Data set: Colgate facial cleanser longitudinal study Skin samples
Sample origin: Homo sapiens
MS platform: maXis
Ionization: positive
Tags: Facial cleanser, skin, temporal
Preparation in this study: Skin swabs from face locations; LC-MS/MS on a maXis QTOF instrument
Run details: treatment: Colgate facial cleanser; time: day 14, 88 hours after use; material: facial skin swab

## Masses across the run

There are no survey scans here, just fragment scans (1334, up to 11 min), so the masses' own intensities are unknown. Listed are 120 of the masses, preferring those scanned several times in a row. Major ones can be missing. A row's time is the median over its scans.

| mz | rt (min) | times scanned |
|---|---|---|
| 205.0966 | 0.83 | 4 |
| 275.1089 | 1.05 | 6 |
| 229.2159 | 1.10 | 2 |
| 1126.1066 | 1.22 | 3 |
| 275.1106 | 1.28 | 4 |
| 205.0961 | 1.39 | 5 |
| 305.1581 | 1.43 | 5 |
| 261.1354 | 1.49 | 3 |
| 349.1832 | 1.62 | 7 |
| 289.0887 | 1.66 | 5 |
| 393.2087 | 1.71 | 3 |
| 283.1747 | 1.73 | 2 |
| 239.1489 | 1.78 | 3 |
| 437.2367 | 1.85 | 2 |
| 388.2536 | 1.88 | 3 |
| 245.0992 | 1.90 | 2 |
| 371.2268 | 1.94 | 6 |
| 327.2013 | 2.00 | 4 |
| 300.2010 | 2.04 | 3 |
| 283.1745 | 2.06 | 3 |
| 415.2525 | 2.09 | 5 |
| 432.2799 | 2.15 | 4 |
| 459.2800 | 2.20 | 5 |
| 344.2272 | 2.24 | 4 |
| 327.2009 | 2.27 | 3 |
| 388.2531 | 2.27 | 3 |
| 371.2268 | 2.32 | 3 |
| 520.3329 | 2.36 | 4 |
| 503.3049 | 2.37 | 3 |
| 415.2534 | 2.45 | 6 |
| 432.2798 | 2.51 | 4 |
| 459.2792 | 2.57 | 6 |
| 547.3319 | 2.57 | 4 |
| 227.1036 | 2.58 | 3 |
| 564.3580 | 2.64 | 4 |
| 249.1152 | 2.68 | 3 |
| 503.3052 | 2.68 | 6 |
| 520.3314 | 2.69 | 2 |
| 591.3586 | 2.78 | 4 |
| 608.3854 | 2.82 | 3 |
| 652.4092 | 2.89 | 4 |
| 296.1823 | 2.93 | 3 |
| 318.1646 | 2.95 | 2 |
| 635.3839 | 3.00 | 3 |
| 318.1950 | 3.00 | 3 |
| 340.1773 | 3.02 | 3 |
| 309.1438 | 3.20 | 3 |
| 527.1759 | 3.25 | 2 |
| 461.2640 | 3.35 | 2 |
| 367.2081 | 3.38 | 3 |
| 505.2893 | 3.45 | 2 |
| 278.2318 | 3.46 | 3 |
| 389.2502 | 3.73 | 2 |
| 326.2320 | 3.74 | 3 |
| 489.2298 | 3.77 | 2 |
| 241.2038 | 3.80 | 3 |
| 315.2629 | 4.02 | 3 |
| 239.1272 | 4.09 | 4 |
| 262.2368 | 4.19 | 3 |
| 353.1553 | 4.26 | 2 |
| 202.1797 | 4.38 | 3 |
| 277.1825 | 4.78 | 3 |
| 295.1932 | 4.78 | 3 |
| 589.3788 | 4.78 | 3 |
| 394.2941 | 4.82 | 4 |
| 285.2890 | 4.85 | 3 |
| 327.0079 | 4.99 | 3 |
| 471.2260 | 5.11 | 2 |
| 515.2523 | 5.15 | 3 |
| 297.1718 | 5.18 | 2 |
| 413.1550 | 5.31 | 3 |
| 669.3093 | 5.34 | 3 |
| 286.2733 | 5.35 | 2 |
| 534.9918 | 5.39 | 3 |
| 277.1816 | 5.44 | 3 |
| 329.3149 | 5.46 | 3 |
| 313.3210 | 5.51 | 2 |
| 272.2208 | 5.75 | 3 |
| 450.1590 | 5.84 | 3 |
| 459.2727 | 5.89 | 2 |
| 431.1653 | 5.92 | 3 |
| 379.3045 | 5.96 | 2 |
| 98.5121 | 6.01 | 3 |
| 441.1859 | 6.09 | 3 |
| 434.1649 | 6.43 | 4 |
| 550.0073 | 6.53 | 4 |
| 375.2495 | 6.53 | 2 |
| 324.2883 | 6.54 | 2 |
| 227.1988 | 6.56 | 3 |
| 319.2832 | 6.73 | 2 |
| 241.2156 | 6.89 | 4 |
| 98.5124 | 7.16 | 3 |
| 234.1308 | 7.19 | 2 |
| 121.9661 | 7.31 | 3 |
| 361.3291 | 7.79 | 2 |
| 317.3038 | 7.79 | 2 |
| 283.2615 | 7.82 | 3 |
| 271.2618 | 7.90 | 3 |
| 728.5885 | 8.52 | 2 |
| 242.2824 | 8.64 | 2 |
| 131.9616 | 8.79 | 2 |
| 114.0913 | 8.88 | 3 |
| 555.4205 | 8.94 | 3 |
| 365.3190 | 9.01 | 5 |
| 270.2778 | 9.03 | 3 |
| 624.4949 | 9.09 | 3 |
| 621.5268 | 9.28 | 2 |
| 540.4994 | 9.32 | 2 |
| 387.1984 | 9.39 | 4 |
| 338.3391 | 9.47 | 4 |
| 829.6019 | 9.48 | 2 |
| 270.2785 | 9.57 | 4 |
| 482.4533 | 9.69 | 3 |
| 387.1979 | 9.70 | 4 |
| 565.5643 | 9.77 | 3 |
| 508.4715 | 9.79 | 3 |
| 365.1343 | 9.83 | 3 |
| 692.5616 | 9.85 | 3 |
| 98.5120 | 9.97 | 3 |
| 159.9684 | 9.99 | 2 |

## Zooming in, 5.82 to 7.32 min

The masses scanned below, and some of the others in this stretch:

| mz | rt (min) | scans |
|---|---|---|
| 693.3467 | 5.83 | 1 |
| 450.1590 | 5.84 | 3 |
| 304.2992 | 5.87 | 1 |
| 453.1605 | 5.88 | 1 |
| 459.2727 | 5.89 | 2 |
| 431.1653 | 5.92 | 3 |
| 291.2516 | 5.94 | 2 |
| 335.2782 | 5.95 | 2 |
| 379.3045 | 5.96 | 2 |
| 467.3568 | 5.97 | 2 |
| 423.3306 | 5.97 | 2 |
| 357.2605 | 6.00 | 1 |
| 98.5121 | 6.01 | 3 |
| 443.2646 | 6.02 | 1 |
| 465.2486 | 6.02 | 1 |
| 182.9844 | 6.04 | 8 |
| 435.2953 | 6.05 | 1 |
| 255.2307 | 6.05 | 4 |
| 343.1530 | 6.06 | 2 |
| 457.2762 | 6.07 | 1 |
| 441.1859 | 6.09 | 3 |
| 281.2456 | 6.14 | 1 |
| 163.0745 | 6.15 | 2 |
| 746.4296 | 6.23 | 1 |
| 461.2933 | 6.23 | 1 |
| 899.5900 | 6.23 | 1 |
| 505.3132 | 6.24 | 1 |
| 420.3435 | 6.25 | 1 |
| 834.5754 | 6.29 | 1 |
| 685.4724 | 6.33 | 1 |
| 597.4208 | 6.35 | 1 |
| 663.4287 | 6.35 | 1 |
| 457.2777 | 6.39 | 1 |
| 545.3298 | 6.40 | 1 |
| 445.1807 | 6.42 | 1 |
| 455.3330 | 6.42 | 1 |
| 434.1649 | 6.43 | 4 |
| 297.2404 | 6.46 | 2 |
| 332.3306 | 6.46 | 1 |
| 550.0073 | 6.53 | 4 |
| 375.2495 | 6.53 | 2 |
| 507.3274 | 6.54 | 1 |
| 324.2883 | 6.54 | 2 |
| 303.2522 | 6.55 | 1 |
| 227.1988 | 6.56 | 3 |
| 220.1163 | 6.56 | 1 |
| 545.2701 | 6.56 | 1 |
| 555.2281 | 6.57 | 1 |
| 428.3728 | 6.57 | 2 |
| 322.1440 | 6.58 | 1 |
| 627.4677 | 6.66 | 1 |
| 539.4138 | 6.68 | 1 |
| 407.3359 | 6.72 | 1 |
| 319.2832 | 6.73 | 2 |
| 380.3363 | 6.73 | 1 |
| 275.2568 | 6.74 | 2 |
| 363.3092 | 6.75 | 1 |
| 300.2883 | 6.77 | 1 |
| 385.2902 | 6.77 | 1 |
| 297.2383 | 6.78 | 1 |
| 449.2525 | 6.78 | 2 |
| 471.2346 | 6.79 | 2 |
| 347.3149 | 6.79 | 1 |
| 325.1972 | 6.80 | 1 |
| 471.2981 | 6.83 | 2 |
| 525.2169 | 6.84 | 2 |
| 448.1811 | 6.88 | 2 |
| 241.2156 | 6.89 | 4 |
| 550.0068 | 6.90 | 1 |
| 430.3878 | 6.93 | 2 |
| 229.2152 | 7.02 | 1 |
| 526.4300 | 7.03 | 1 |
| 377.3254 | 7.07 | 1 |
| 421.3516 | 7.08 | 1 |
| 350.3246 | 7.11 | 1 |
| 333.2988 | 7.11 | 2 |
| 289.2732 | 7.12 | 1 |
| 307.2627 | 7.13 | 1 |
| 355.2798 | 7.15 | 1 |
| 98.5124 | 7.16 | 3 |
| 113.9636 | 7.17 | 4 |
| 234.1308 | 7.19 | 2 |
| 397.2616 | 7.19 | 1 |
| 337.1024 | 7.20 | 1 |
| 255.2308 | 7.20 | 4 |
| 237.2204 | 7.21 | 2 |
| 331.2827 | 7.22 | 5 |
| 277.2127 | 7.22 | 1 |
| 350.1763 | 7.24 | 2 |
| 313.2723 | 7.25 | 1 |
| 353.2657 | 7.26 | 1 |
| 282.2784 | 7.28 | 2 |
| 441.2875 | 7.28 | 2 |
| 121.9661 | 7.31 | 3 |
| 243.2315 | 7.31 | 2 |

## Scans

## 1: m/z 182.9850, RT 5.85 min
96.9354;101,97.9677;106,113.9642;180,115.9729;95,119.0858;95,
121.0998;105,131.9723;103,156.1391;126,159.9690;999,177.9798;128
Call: Likely inorganic or metal-containing ion.

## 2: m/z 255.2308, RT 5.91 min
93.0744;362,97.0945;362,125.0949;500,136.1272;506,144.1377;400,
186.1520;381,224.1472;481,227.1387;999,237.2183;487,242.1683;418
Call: Ion C16H31O2+, likely [M+H]+ of C16H30O2; structure open. Some main peaks are unassigned, so the spectrum may be mixed.

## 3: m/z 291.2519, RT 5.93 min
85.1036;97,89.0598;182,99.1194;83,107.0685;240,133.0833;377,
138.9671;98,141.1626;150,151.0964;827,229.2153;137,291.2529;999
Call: Ion C16H35O4+, likely [M+H]+ of C16H34O4; structure open. Likely class: Organooxygen compounds.
Peaks:
  m/z 291.2529 C16H35O4+ precursor
  m/z 229.2153 C14H29O2+ loss of C2H6O2
  m/z 151.0964 C6H15O4+
  m/z 141.1626 C10H21+

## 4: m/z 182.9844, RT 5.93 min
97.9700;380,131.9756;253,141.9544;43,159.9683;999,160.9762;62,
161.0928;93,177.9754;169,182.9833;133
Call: Likely inorganic or metal-containing ion.

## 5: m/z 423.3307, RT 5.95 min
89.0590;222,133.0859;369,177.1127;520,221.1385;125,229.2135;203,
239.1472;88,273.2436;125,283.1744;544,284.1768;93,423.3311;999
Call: Ion C22H47O7+, likely [M+H]+ of C22H46O7; structure open. Likely class: Organooxygen compounds.
Possible structures for C22H46O7 [M+H]+ (probability):
  CCCCCCCCCCOCCOCCOCCOCCOCCOCCO 47%
  CC(C)CCCCCCCOCCOCCOCCOCCOCCOCCO 4%
  CCCCCC(CCC)COCCOCCOCCOCCOCCOCCO 4%
  not listed 45%
Peaks:
  m/z 423.3311 C22H47O7+ precursor
  m/z 283.1744 C12H27O7+
  m/z 273.2436 C16H33O3+
  m/z 239.1472 C10H23O6+
  m/z 221.1385 C10H21O5+
  m/z 177.1127 C8H17O4+
  m/z 133.0859 C6H13O3+
  m/z 89.0590 C4H9O2+

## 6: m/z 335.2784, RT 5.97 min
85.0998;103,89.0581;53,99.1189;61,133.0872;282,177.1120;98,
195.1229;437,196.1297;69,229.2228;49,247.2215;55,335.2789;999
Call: Ion C18H39O5+, likely [M+H]+ of C18H38O5; structure open. A better scan would help confirm this.
Possible structures for C18H38O5 [M+H]+ (probability):
  2-[2-[2-(2-decoxyethoxy)ethoxy]ethoxy]ethanol, CCCCCCCCCCOCCOCCOCCOCCO 31%
  2-[2-[2-[2-(3-methylnonoxy)ethoxy]ethoxy]ethoxy]ethanol, CCCCCCC(C)CCOCCOCCOCCOCCO 3%
  2-[2-[2-[2-(2-methylnonoxy)ethoxy]ethoxy]ethoxy]ethanol, CCCCCCCC(C)COCCOCCOCCOCCO 3%
  2-[2-[2-[2-(6-methylnonoxy)ethoxy]ethoxy]ethoxy]ethanol, CCCC(C)CCCCCOCCOCCOCCOCCO 3%
  not listed 60%
Peaks:
  m/z 335.2789 C18H39O5+ precursor
  m/z 195.1229 C8H19O5+
  m/z 85.0998 C6H13+

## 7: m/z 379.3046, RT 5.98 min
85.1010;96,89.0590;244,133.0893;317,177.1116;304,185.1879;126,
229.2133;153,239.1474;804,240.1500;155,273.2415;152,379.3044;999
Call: Ion C20H43O6+, likely [M+H]+ of C20H42O6; structure open. A better scan would help confirm this.
Possible structures for C20H42O6 [M+H]+ (probability):
  2-[2-[2-[2-(2-decoxyethoxy)ethoxy]ethoxy]ethoxy]ethanol, CCCCCCCCCCOCCOCCOCCOCCOCCO 29%
  CC(C)CCCCCCCOCCOCCOCCOCCOCCO 6%
  CCCCCCC(C)CCOCCOCCOCCOCCOCCO 5%
  CCCCCCC(CC)COCCOCCOCCOCCOCCO 3%
  CCCCCC(CC)CCOCCOCCOCCOCCOCCO 3%
  not listed 54%
Peaks:
  m/z 379.3044 C20H43O6+ precursor
  m/z 273.2415 C16H33O3+
  m/z 239.1474 C10H23O6+
  m/z 177.1116 C8H17O4+
  m/z 89.0590 C4H9O2+
  m/z 85.1010 C6H13+

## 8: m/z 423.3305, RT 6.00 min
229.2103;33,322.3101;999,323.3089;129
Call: Ion formula probably C22H47O7+. A better scan would help confirm this.

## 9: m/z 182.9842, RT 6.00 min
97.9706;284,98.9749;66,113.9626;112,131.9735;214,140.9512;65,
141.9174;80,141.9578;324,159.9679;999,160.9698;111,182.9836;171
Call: Likely inorganic or metal-containing ion.

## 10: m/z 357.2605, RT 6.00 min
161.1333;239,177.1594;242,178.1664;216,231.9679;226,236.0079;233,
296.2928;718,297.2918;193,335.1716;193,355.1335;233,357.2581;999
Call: Comes out with scan 6, and the two masses fit one molecule, C18H38O5, as [M+H]+ there and [M+Na]+ here. The ion is then C18H38NaO5+.

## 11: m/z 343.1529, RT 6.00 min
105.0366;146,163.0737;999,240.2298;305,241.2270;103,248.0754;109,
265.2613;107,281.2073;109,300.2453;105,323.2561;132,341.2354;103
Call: Ion formula probably C20H23O5+. Some main peaks are unassigned, so the spectrum may be mixed.

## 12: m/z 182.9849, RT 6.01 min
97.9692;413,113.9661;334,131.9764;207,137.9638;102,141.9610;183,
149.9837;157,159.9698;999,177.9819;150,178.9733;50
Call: Likely inorganic or metal-containing ion.

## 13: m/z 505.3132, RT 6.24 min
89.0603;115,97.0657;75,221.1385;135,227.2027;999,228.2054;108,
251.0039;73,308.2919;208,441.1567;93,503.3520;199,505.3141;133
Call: Small ions: 97.0657 C6H9O+, 89.0603 C4H9O2+.

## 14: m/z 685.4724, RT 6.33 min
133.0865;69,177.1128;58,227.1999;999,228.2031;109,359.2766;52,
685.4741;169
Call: [M+H]+ of C34H68O13; probably CCCCCCCCCCCC(=O)OCCOCCOCCOCCOCCOCCOCCOCCOCCOCCOCCO or a near isomer.
Peaks:
  m/z 685.4741 C34H69O13+ precursor
  m/z 359.2766 C20H39O5+
  m/z 227.1999 C14H27O2+
  m/z 177.1128 C8H17O4+
  m/z 133.0865 C6H13O3+

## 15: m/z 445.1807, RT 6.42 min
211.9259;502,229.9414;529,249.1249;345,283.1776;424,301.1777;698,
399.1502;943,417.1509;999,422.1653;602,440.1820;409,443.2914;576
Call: Neutral losses: C2H4 to 417.1509.

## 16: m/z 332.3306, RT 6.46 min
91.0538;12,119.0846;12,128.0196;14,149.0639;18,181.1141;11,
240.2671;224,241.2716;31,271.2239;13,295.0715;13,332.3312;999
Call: [M]+ of C23H42N: Benzyl-dimethyl-tetradecylammonium, CCCCCCCCCCCCCC[N+](C)(C)Cc1ccccc1, or an isomer much like it. Likely class: Benzene and substituted derivatives.
Possible structures (probability):
  Benzyl-dimethyl-tetradecylammonium, CCCCCCCCCCCCCC[N+](C)(C)Cc1ccccc1 as [M]+ 43%
  N-benzylhexadecan-1-amine, CCCCCCCCCCCCCCCCNCc1ccccc1 as [M+H]+ 6%
  N-benzyl-N-ethyltetradecan-1-amine, CCCCCCCCCCCCCCN(CC)Cc1ccccc1 as [M+H]+ 4%
  benzyl-dodecyl-diethylazanium, CCCCCCCCCCCC[N+](CC)(CC)Cc1ccccc1 as [M]+ 3%
  not listed 44%
Peaks:
  m/z 332.3312 C23H42N+ precursor
  m/z 240.2671 C16H34N+ loss of C7H8
  m/z 119.0846 C9H11+
  m/z 91.0538 C7H7+

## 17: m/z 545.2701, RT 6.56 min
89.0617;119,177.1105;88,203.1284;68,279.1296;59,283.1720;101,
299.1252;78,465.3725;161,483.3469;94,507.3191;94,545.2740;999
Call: Ion formula probably C26H37N6O7+. This spectrum alone may not be enough to confirm it.
Peaks:
  m/z 545.2740 C26H37N6O7+ precursor
  m/z 283.1720 C8H23N6O5+
  m/z 279.1296 C9H19N4O6+

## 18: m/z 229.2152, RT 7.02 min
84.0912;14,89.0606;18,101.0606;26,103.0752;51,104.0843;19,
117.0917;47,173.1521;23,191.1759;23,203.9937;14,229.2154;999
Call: Ion C14H29O2+, likely [M+H]+ of C14H28O2; structure open. Likely class: Fatty Acyls.
Peaks:
  m/z 229.2154 C14H29O2+ precursor
  m/z 173.1521 C10H21O2+ loss of C4H8
  m/z 117.0917 C6H13O2+
  m/z 103.0752 C5H11O2+
  m/z 101.0606 C5H9O2+

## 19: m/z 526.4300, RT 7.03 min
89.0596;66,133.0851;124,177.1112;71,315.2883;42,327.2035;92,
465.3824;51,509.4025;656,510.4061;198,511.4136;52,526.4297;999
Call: Ion C27H60NO8+, likely [M+NH4]+ of C27H56O8; structure open. Likely class: Organooxygen compounds.
Possible structures for C27H56O8 [M+NH4]+ (probability):
  CCCCCCCCCCCCCOCCOCCOCCOCCOCCOCCOCCO 23%
  CC(C)CCCCCCCCCCOCCOCCOCCOCCOCCOCCOCCO 16%
  not listed 61%
Peaks:
  m/z 526.4297 C27H60NO8+ precursor
  m/z 509.4025 C27H57O8+ loss of NH3
  m/z 327.2035 C14H31O8+

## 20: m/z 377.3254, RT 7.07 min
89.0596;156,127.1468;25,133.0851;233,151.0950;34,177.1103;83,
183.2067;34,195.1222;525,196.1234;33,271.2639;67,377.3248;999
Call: Ion C21H45O5+, likely [M+H]+ of C21H44O5; structure open. Likely class: Organooxygen compounds.
Possible structures for C21H44O5 [M+H]+ (probability):
  2-[2-[2-(2-tridecoxyethoxy)ethoxy]ethoxy]ethanol, CCCCCCCCCCCCCOCCOCCOCCOCCO 43%
  2-[2-[2-[2-(11-methyldodecoxy)ethoxy]ethoxy]ethoxy]ethanol, CC(C)CCCCCCCCCCOCCOCCOCCOCCO 5%
  not listed 52%
Peaks:
  m/z 377.3248 C21H45O5+ precursor
  m/z 271.2639 C17H35O2+
  m/z 195.1222 C8H19O5+
  m/z 151.0950 C6H15O4+
  m/z 127.1468 C9H19+

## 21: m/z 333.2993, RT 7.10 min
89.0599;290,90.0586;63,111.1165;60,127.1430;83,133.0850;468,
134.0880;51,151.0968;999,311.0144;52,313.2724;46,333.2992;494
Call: Ion C19H41O4+, likely [M+H]+ of C19H40O4; structure open. Likely class: Organooxygen compounds.
Possible structures for C19H40O4 [M+H]+ (probability):
  2-[2-(2-tridecoxyethoxy)ethoxy]ethanol, CCCCCCCCCCCCCOCCOCCOCCO 51%
  2-[2-[2-(11-methyldodecoxy)ethoxy]ethoxy]ethanol, CC(C)CCCCCCCCCCOCCOCCOCCO 5%
  not listed 44%
Peaks:
  m/z 333.2992 C19H41O4+ precursor
  m/z 151.0968 C6H15O4+
  m/z 111.1165 C8H15+

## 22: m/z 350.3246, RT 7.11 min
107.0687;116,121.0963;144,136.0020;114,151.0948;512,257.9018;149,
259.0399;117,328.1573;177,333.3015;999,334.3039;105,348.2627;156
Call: Elutes with scan 21, and the two masses fit one molecule, C19H40O4, as [M+H]+ there and [M+NH4]+ here. [M+NH4]+ of C19H40O4; probably 2-[2-(2-tridecoxyethoxy)ethoxy]ethanol, CCCCCCCCCCCCCOCCOCCOCCO or a near isomer. Some main peaks are unassigned, so the spectrum may be mixed.

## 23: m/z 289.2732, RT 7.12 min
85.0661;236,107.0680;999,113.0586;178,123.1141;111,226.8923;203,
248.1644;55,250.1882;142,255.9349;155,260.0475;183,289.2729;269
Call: The ion is C17H37O3+. A better scan would help confirm this. Some main peaks are unassigned, so the spectrum may be mixed.

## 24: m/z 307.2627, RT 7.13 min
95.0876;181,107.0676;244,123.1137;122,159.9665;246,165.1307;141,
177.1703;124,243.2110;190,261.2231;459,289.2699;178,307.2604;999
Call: The ion is C20H35O2+.

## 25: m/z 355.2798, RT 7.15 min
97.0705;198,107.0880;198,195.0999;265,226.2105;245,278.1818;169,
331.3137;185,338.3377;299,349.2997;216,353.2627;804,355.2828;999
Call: Comes out with scan 22, and together they fit one molecule, C19H40O4, as [M+NH4]+ there and [M+Na]+ here. That would make the ion C19H40NaO4+.

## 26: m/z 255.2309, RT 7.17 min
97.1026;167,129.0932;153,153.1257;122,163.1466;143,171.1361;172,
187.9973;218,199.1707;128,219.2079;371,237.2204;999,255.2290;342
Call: The ion is C16H31O2+.

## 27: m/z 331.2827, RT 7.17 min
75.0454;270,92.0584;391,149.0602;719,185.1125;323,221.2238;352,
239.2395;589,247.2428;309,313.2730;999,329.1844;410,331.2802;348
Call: Ion formula probably C19H39O4+. Some main peaks are unassigned, so the spectrum may be mixed.

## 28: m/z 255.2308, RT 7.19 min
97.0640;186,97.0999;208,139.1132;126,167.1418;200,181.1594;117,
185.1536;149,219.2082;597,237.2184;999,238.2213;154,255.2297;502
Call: The ion is C16H31O2+. A better scan would help confirm this.

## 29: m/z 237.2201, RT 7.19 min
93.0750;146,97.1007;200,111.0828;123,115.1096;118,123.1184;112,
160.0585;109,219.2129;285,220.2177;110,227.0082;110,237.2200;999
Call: Ion formula probably C16H29O+.

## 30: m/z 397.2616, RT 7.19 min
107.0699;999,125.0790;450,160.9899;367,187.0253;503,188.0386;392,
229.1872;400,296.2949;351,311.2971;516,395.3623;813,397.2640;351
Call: The ion is C19H41O6S+. A better scan would help confirm this. Some main peaks are unassigned, so the spectrum may be mixed.

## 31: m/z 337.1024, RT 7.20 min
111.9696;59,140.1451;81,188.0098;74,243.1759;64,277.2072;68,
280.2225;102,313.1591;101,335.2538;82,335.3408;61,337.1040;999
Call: Ion formula probably C18H18NaO5+. This ion alone may not settle the call.

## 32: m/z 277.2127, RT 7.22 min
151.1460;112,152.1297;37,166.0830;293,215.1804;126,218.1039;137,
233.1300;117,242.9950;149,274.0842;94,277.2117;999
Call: Ion formula probably C16H30NaO2+. A better scan would help confirm this.

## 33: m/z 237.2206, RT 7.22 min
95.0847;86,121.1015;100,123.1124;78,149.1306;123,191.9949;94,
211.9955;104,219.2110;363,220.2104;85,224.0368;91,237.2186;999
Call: Neutral losses: H2O to 219.2110. Small ions: 121.1015 C9H13+.

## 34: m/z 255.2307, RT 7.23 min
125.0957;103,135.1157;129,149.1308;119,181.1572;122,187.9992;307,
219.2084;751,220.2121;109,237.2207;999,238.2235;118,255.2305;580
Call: Ion C16H31O2+, likely [M+H]+ of C16H30O2; structure open.

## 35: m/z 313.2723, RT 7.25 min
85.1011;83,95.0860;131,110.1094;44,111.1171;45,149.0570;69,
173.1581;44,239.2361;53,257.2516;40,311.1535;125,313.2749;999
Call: Ion formula probably C19H37O3+.

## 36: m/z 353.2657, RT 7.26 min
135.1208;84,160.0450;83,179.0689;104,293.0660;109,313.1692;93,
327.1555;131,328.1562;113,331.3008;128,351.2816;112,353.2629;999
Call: The ion is C19H38NaO4+. This ion alone may not settle the call.

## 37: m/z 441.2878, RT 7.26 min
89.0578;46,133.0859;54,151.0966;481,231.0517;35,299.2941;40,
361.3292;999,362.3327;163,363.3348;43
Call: [M+H]+ of C21H44O7S; a weak lead is 2-[2-(2-pentadecoxyethoxy)ethoxy]ethyl hydrogen sulfate, CCCCCCCCCCCCCCCOCCOCCOCCOS(=O)(=O)O or something close to it. Likely class: Organic sulfuric acids and derivatives.
Peaks:
  m/z 361.3292 C21H45O4+ loss of SO3
  m/z 151.0966 C6H15O4+
  m/z 133.0859 C6H13O3+

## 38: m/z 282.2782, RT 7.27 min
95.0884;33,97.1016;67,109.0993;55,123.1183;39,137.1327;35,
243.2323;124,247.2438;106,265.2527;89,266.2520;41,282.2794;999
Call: The ion is C18H36NO+. A better scan would help confirm this.

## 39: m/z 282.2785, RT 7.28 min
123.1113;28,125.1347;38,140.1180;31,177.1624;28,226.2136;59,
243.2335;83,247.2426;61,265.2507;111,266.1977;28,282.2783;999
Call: Tentatively the lipid FA 18:1 amide (C18H35NO, [M+H]+).

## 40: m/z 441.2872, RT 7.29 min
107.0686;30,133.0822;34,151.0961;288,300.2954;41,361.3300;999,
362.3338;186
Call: Ion C21H45O7S+, likely [M+H]+ of C21H44O7S; structure open. A better scan would help confirm this.
Possible structures for C21H44O7S [M+H]+ (probability):
  2-[2-(2-pentadecoxyethoxy)ethoxy]ethyl hydrogen sulfate, CCCCCCCCCCCCCCCOCCOCCOCCOS(=O)(=O)O 27%
  CCCCCCC(CCCC)COCCOCCOCCOCCCS(=O)(=O)O 9%
  not listed 64%
Peaks:
  m/z 361.3300 C21H45O4+ loss of SO3
  m/z 151.0961 C6H15O4+

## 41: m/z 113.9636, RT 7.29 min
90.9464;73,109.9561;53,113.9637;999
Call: Likely inorganic or metal-containing ion. A better scan would help confirm this.

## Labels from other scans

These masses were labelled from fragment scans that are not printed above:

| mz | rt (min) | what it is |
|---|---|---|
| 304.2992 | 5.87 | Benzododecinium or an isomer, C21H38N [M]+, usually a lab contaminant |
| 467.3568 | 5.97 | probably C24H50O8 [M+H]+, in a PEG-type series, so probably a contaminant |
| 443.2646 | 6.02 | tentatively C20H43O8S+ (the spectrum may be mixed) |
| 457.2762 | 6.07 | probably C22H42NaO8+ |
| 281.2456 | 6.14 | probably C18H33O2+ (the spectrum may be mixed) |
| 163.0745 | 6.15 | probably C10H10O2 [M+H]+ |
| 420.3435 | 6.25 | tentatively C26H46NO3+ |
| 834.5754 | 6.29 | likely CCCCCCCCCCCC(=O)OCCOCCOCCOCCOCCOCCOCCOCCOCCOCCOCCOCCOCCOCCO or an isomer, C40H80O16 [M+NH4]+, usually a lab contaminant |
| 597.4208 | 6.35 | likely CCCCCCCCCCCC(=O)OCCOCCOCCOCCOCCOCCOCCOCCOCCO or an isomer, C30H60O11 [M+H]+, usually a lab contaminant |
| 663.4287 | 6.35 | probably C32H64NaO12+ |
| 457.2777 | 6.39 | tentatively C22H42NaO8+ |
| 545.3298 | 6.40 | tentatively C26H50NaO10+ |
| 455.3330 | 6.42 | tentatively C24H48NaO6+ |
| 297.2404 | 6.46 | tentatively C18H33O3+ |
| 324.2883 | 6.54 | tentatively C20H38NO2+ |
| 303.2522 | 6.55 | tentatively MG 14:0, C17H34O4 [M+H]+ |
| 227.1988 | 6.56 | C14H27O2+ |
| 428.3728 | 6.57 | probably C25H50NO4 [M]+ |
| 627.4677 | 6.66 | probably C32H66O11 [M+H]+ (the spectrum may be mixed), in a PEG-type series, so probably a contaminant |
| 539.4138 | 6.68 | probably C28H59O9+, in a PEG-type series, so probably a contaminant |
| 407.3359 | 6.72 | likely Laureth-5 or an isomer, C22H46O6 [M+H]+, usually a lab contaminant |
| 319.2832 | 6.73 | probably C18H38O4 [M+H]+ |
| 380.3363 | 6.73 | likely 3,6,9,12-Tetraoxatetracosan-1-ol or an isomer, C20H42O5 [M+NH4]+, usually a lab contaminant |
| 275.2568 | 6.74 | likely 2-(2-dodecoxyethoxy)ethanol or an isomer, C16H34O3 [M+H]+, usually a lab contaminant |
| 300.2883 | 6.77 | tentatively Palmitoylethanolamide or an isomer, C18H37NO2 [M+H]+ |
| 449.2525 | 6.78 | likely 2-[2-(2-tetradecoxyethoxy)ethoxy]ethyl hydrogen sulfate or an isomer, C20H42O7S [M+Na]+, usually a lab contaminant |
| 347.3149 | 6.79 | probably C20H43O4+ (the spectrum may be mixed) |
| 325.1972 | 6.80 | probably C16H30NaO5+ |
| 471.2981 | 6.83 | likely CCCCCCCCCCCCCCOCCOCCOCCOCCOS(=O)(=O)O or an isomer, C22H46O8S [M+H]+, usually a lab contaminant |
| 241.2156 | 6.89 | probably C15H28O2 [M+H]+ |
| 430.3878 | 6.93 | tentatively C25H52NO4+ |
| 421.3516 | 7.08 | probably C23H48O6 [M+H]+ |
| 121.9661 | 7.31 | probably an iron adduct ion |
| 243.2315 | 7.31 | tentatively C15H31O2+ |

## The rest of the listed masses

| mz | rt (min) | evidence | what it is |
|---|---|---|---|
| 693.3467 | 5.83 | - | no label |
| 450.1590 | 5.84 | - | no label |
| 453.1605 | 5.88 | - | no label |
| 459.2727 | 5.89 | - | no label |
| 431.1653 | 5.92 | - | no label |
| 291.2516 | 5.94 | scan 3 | probably C16H34O4 [M+H]+, in a PEG-type series, so probably a contaminant |
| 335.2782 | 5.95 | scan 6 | probably C18H38O5 [M+H]+, in a PEG-type series, so probably a contaminant |
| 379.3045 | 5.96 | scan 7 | probably C20H42O6 [M+H]+, in a PEG-type series, so probably a contaminant |
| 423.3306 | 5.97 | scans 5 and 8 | probably C22H46O7 [M+H]+, in a PEG-type series, so probably a contaminant |
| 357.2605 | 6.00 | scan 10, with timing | probably [M+Na]+ of the molecule that gives 335.2782 (C18H38O5), in a PEG-type series, so probably a contaminant |
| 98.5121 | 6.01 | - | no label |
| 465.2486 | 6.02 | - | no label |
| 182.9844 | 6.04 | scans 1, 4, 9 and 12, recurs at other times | probably an inorganic or metal-containing ion (perhaps background, or a peak's tail) |
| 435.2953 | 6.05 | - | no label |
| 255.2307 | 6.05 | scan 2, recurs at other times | probably C16H30O2 [M+H]+ (the spectrum may be mixed) (perhaps background, or a peak's tail) |
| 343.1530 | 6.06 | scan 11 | tentatively C20H23O5+ (the spectrum may be mixed) |
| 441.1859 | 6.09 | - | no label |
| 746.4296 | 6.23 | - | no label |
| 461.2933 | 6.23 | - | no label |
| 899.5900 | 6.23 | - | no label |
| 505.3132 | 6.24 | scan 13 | no label |
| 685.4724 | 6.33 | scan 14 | likely CCCCCCCCCCCC(=O)OCCOCCOCCOCCOCCOCCOCCOCCOCCOCCOCCO or an isomer, C34H68O13 [M+H]+, usually a lab contaminant |
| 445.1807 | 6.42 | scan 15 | no label |
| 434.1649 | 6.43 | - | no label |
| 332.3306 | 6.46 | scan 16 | Benzyl-dimethyl-tetradecylammonium or an isomer, C23H42N [M]+, usually a lab contaminant |
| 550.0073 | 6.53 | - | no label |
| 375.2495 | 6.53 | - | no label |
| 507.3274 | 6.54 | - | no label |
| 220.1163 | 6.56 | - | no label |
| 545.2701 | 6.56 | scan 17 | tentatively C26H37N6O7+ |
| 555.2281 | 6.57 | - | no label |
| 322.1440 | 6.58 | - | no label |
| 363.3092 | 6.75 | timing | probably [M+H]+ of the molecule that gives 380.3363 (likely 3,6,9,12-Tetraoxatetracosan-1-ol or an isomer), usually a lab contaminant |
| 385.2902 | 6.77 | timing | probably [M+Na]+ of the molecule that gives 380.3363 (likely 3,6,9,12-Tetraoxatetracosan-1-ol or an isomer), usually a lab contaminant |
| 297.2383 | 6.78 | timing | probably [M+Na]+ of the molecule that gives 275.2568 (likely 2-(2-dodecoxyethoxy)ethanol or an isomer), usually a lab contaminant |
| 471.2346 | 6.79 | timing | probably [M+2Na-H]+ of the molecule that gives 449.2525 (C20H42O7S), usually a lab contaminant |
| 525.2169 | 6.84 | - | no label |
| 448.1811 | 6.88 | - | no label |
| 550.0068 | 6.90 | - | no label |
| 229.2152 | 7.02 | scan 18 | probably C14H28O2 [M+H]+ |
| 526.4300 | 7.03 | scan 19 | probably C27H56O8 [M+NH4]+ |
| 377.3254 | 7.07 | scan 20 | probably C21H44O5 [M+H]+ |
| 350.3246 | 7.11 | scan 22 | likely 2-[2-(2-tridecoxyethoxy)ethoxy]ethanol or an isomer, C19H40O4 [M+NH4]+ (the spectrum may be mixed), usually a lab contaminant |
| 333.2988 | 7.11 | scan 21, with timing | probably [M+H]+ of the molecule that gives 350.3246 (likely 2-[2-(2-tridecoxyethoxy)ethoxy]ethanol or an isomer), usually a lab contaminant |
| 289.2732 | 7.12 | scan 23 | probably C17H37O3+ (the spectrum may be mixed) |
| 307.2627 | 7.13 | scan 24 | probably C20H35O2+ |
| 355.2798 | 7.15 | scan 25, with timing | probably [M+Na]+ of the molecule that gives 350.3246 (likely 2-[2-(2-tridecoxyethoxy)ethoxy]ethanol or an isomer), usually a lab contaminant |
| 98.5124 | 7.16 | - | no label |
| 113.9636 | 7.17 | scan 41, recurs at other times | probably an inorganic or metal-containing ion (perhaps background, or a peak's tail) |
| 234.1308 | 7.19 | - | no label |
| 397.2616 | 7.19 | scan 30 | probably C19H41O6S+ (the spectrum may be mixed) |
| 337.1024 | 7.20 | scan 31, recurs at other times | tentatively C18H18NaO5+ (perhaps background, or a peak's tail) |
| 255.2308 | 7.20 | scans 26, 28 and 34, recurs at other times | probably C16H30O2 [M+H]+ (perhaps background, or a peak's tail) |
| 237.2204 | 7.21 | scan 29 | tentatively C16H29O+ |
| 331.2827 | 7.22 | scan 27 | tentatively C19H39O4+ (the spectrum may be mixed) |
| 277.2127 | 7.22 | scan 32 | tentatively C16H30NaO2+ |
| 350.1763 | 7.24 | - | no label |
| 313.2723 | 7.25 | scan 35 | tentatively C19H37O3+ |
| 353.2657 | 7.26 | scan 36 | probably C19H38NaO4+ |
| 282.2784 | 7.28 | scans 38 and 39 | tentatively FA 18:1 amide, C18H35NO [M+H]+, usually a lab contaminant |
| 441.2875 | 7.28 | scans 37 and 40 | tentatively 2-[2-(2-pentadecoxyethoxy)ethoxy]ethyl hydrogen sulfate or an isomer, C21H44O7S [M+H]+, usually a lab contaminant |

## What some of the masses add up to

- At 5.95 min, 2 masses probably come from one molecule, C18H38O5, in a PEG-type series, so probably a contaminant: 335.2782 [M+H]+ and 357.2605 [M+Na]+.
- At 6.73 min, 3 masses probably come from one molecule, likely 3,6,9,12-Tetraoxatetracosan-1-ol or an isomer (C20H42O5), usually a lab contaminant: 380.3363 [M+NH4]+, 363.3092 [M+H]+ and 385.2902 [M+Na]+.
- At 6.74 min, 2 masses probably come from one molecule, likely 2-(2-dodecoxyethoxy)ethanol or an isomer (C16H34O3), usually a lab contaminant: 275.2568 [M+H]+ and 297.2383 [M+Na]+.
- At 6.78 min, 2 masses probably come from one molecule, likely 2-[2-(2-tetradecoxyethoxy)ethoxy]ethyl hydrogen sulfate or an isomer (C20H42O7S), usually a lab contaminant: 449.2525 [M+Na]+ and 471.2346 [M+2Na-H]+.
- At 7.11 min, 3 masses probably come from one molecule, likely 2-[2-(2-tridecoxyethoxy)ethoxy]ethanol or an isomer (C19H40O4), usually a lab contaminant: 350.3246 [M+NH4]+, 333.2988 [M+H]+ and 355.2798 [M+Na]+.